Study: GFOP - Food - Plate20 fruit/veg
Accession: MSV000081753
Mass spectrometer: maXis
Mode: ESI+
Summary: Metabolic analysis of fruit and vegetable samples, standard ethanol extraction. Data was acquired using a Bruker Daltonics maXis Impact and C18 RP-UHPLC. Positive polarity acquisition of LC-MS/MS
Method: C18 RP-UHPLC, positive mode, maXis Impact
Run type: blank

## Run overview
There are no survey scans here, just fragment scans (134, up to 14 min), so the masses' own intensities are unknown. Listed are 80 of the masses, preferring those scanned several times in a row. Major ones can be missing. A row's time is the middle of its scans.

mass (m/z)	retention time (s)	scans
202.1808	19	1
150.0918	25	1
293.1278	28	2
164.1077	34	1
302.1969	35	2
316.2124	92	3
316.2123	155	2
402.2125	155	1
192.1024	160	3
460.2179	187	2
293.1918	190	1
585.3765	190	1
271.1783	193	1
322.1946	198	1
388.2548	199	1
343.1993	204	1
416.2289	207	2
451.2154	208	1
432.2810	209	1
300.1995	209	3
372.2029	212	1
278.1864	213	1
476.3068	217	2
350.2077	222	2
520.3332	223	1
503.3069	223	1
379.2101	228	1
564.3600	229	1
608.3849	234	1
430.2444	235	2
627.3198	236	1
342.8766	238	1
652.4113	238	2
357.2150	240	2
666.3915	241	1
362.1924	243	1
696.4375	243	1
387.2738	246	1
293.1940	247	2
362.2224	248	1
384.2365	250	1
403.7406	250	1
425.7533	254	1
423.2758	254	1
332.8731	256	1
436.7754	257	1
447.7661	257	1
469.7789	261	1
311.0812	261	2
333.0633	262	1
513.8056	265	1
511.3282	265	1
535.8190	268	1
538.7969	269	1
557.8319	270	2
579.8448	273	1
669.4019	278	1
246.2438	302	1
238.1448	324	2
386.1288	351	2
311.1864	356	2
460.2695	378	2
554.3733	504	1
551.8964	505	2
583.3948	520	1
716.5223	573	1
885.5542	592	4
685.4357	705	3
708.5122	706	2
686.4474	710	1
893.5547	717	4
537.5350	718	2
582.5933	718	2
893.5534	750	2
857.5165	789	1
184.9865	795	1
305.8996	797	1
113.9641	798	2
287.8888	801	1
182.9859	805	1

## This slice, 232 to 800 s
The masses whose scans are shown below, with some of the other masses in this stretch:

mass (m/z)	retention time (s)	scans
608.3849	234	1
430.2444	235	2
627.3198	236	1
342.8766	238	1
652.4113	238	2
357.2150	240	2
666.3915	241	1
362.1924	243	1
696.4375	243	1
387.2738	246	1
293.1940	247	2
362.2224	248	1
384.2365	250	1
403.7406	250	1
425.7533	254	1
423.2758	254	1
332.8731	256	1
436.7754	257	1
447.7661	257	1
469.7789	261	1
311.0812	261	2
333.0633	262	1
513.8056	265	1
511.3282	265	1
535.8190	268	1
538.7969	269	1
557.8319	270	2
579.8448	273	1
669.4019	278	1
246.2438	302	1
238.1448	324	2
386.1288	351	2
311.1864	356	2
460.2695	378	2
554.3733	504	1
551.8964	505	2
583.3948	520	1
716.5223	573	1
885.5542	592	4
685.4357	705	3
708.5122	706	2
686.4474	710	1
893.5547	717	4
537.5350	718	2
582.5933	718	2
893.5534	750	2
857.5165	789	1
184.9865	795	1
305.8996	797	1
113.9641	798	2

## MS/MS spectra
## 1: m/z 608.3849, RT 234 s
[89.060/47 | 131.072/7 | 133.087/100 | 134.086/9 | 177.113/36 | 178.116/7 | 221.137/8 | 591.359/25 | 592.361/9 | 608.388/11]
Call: Formula C26H54O14, ion [M+NH4]+. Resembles HO-PEG13-OH (OCCOCCOCCOCCOCCOCCOCCOCCOCCOCCOCCOCCOCCO) but not peak for peak; possibly an isomer.
Fragment ions: 608.388 precursor; 221.137 C10H21O5+; 177.113 C8H17O4+; 133.087 C6H13O3+; 89.060 C4H9O2+

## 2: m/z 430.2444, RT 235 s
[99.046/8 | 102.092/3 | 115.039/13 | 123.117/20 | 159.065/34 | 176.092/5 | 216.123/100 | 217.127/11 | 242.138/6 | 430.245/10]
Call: [M+H]+ of C21H35NO8, probably COC(=O)CCC(=O)OCCN1C(C)(C)CC(OC(=O)CCC(=O)OC)CC1(C)C.
Possible structures for C21H35NO8 [M+H]+ (probability): COC(=O)CCC(=O)OCCN1C(C)(C)CC(OC(=O)CCC(=O)OC)CC1(C)C, p=78%; none of these, p=22%
Fragment ions: 430.245 precursor; 242.138 C12H20NO4+; 216.123 C10H18NO4+; 176.092 C7H14NO4+; 159.065 C7H11O4+; 123.117 C9H15+; 115.039 C5H7O3+

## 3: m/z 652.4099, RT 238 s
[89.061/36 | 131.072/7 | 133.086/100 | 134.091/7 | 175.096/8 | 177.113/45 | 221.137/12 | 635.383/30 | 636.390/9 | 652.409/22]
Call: Formula C28H58O15, ion [M+NH4]+. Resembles HO-PEG14-OH (OCCOCCOCCOCCOCCOCCOCCOCCOCCOCCOCCOCCOCCOCCO) but not peak for peak; possibly an isomer.
Fragment ions: 652.409 precursor; 221.137 C10H21O5+; 177.113 C8H17O4+; 175.096 C8H15O4+; 133.086 C6H13O3+; 89.061 C4H9O2+

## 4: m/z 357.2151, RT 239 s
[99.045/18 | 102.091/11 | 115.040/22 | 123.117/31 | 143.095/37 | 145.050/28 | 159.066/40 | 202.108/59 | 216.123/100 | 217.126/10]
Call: Likely magnesium adduct ion: MgC17H34N2O2Cl+.

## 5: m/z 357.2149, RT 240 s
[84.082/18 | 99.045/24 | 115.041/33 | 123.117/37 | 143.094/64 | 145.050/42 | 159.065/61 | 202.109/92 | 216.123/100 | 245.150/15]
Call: Likely magnesium adduct ion: MgC17H34N2O2Cl+.

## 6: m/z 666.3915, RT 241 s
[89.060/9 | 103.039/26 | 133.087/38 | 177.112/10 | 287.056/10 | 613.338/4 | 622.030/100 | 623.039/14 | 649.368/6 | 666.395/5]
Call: Fragments with one fitting formula: 133.087 C6H13O3+, 103.039 C4H7O3+, 89.060 C4H9O2+.

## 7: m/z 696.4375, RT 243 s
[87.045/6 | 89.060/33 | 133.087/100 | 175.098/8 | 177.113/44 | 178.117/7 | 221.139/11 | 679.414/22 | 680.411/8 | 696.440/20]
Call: [M+NH4]+ of C30H62O16, probably HO-PEG15-OH, OCCOCCOCCOCCOCCOCCOCCOCCOCCOCCOCCOCCOCCOCCOCCO.
Possible structures for C30H62O16 [M+NH4]+ (probability): HO-PEG15-OH, OCCOCCOCCOCCOCCOCCOCCOCCOCCOCCOCCOCCOCCOCCOCCO, p=75%; none of these, p=25%
Fragment ions: 696.440 precursor; 680.411 C29H62NO16+ (CH4 lost); 679.414 C30H63O16+ (NH3 lost); 221.139 C10H21O5+; 177.113 C8H17O4+; 133.087 C6H13O3+; 89.060 C4H9O2+; 87.045 C4H7O2+

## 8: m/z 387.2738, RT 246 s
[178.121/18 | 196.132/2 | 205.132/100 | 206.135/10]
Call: Ion formula C20H36N4NaO2+; adduct and structure open.
Fragment ions: 205.132 C10H18N2NaO+; 178.121 C9H17NNaO+

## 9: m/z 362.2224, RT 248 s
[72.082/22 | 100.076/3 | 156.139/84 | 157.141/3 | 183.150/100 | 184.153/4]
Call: Ion C23H28N3O+; neutral C23H27N3O, RDBE 12; structure open.
Fragment ions: 183.150 C10H19N2O+; 156.139 C9H18NO+; 72.082 C4H10N+

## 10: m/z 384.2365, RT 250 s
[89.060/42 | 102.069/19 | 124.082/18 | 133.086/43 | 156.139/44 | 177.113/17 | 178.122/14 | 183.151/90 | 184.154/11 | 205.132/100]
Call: Fragments with one fitting formula: 156.139 C9H18NO+, 133.086 C6H13O3+, 89.060 C4H9O2+.

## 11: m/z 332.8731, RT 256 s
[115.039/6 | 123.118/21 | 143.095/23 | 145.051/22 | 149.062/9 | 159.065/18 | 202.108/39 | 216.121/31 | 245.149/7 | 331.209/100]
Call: Fragments with one fitting formula: 123.118 C9H15+, 115.039 C5H7O3+.

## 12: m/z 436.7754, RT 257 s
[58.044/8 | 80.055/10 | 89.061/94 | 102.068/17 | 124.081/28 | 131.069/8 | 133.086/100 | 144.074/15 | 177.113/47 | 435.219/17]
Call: Fragments with one fitting formula: 89.061 C4H9O2+.

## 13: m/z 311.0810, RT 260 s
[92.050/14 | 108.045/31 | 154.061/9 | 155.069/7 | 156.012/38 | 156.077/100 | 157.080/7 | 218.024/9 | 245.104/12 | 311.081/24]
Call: Ion formula C12H15N4O4S+; adduct and structure open. Likely class: Benzene and substituted derivatives.
Fragment ions: 311.081 precursor; 245.104 C12H13N4O2+ (H2O2S lost); 218.024 C6H8N3O4S+ (C6H7N lost); 156.077 C6H10N3O2+; 156.012 C6H6NO2S+; 155.069 C8H11O3+; 154.061 C6H8N3O2+; 108.045 C6H6NO+; 92.050 C6H6N+

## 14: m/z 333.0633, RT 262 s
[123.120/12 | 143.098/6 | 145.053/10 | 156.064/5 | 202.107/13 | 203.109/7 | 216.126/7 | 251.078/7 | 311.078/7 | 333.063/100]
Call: Ion formula C12H14N4NaO4S+; adduct and structure open. Another ion of the same compound would help confirm this.

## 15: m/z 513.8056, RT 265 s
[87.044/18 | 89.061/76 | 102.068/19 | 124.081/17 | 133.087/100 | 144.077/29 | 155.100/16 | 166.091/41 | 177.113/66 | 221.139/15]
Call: Fragments with one fitting formula: 89.061 C4H9O2+, 87.044 C4H7O2+.

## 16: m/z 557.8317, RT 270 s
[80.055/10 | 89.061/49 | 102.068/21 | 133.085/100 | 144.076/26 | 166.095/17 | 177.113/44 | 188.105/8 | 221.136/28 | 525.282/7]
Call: Fragments with one fitting formula: 144.076 C5H10N3O2+, 89.061 C4H9O2+.

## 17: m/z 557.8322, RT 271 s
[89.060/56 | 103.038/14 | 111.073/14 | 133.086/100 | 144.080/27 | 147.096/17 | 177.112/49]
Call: Fragments with one fitting formula: 103.038 C4H7O3+, 89.060 C4H9O2+.

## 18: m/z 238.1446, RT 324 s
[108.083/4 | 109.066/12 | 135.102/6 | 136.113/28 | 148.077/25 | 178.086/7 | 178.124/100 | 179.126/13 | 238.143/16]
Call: Likely formula C13H19NO3 ([M+H]+, ion C13H20NO3+).

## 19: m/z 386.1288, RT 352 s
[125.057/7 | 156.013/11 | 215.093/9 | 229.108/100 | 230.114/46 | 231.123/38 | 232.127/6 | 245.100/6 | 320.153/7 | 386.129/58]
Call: Likely formula C18H19N5O3S ([M+H]+, ion C18H20N5O3S+).
Possible structures for C18H19N5O3S [M+H]+ (probability): Nc1ccc(S(=O)(=O)Nc2nc3ccccc3nc2N2CCOCC2)cc1, p=11%; none of these, p=89%
Fragment ions: 386.129 precursor; 245.100 C15H17OS+; 231.123 C12H15N4O+; 229.108 C12H13N4O+; 215.093 C11H11N4O+

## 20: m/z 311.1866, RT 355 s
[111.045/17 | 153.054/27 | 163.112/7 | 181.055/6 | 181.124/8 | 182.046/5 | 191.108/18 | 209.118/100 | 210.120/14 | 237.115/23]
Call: Likely formula C17H26O5 ([M+H]+, ion C17H27O5+).
Fragment ions: 209.118 C12H17O3+; 191.108 C12H15O2+; 163.112 C11H15O+; 153.054 C8H9O3+; 111.045 C6H7O2+

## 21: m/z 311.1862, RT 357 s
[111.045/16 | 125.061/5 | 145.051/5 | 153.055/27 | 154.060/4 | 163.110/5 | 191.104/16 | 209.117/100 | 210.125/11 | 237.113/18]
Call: Likely formula C17H26O5 ([M+H]+, ion C17H27O5+).
Fragment ions: 237.113 C13H17O4+ (C4H10O lost); 210.125 C12H18O3+•; 209.117 C12H17O3+; 163.110 C11H15O+; 153.055 C8H9O3+; 145.051 C6H9O4+; 125.061 C7H9O2+

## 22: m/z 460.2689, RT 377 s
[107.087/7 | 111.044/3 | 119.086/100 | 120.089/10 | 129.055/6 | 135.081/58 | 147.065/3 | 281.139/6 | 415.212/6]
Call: Best ion formula, uncertain: C26H38NO6+. A better scan would help confirm this.
Fragment ions: 415.212 C24H31O6+ (C2H7N lost); 281.139 C15H21O5+; 135.081 C9H11O+; 129.055 C6H9O3+; 119.086 C9H11+

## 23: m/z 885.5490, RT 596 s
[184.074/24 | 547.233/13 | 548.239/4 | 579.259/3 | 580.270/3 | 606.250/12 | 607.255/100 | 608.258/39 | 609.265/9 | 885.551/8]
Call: Likely formula C55H72N4O6 ([M+H]+, ion C55H73N4O6+).
Fragment ions: 885.551 precursor; 607.255 C35H35N4O6+; 606.250 C35H34N4O6+•; 547.233 C33H31N4O4+

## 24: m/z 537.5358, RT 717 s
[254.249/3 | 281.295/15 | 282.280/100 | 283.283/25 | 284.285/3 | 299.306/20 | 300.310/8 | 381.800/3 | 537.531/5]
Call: [M+H]+ of C34H68N2O2; a weak lead is N-[2-(hexadecanoylamino)ethyl]hexadecanamide, CCCCCCCCCCCCCCCC(=O)NCCNC(=O)CCCCCCCCCCCCCCC or something close to it. Likely class: Fatty Acyls.
Fragment ions: 537.531 precursor; 299.306 C18H39N2O+; 282.280 C18H36NO+; 281.295 C18H37N2+

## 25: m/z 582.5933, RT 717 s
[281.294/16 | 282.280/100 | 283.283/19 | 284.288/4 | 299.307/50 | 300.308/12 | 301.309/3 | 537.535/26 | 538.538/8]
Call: [M+NH4]+ of C36H72N2O2; probably N-[2-(hexadecanoylamino)ethyl]octadecanamide, CCCCCCCCCCCCCCCCCC(=O)NCCNC(=O)CCCCCCCCCCCCCCC or a near isomer.
Fragment ions: 537.535 C34H69N2O2+ (C2H7N lost); 299.307 C18H39N2O+; 282.280 C18H36NO+; 281.294 C18H37N2+

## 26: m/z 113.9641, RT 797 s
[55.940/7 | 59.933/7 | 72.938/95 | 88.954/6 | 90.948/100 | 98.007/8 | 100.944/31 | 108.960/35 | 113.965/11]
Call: Likely inorganic or metal-containing ion.

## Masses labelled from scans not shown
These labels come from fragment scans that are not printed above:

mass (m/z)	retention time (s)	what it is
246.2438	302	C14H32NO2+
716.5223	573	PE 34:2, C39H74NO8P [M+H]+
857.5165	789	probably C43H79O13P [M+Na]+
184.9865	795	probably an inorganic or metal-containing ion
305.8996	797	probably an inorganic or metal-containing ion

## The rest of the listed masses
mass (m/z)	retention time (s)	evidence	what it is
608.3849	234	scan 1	tentatively HO-PEG13-OH or an isomer, C26H54O14 [M+NH4]+, usually a lab contaminant
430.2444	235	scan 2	likely COC(=O)CCC(=O)OCCN1C(C)(C)CC(OC(=O)CCC(=O)OC)CC1(C)C, C21H35NO8 [M+H]+, usually a lab contaminant
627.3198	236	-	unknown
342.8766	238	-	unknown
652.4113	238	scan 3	tentatively HO-PEG14-OH or an isomer, C28H58O15 [M+NH4]+, usually a lab contaminant
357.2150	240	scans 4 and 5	probably a magnesium adduct ion
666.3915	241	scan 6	unknown
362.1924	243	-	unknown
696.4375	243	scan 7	likely HO-PEG15-OH, C30H62O16 [M+NH4]+, usually a lab contaminant
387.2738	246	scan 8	C20H36N4NaO2+
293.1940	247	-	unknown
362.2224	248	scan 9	C23H28N3O+
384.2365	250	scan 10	unknown
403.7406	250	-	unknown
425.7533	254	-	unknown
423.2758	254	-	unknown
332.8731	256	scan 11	unknown
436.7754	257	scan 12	unknown
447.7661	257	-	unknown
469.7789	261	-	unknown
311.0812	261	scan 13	C12H15N4O4S+
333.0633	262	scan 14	probably C12H14N4NaO4S+
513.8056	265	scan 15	unknown
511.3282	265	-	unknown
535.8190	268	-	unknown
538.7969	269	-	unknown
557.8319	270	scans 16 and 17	unknown
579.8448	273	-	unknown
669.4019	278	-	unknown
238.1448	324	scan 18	probably C13H19NO3 [M+H]+
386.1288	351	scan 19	probably C18H19N5O3S [M+H]+
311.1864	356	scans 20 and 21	probably C17H26O5 [M+H]+
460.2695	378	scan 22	tentatively C26H38NO6+
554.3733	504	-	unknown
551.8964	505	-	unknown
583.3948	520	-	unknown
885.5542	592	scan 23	probably C55H72N4O6 [M+H]+
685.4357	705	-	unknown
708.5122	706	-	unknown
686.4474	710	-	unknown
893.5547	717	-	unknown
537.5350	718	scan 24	tentatively N-[2-(hexadecanoylamino)ethyl]hexadecanamide or an isomer, C34H68N2O2 [M+H]+, usually a lab contaminant
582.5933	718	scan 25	likely N-[2-(hexadecanoylamino)ethyl]octadecanamide or an isomer, C36H72N2O2 [M+NH4]+, usually a lab contaminant
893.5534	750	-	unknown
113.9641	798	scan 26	probably an inorganic or metal-containing ion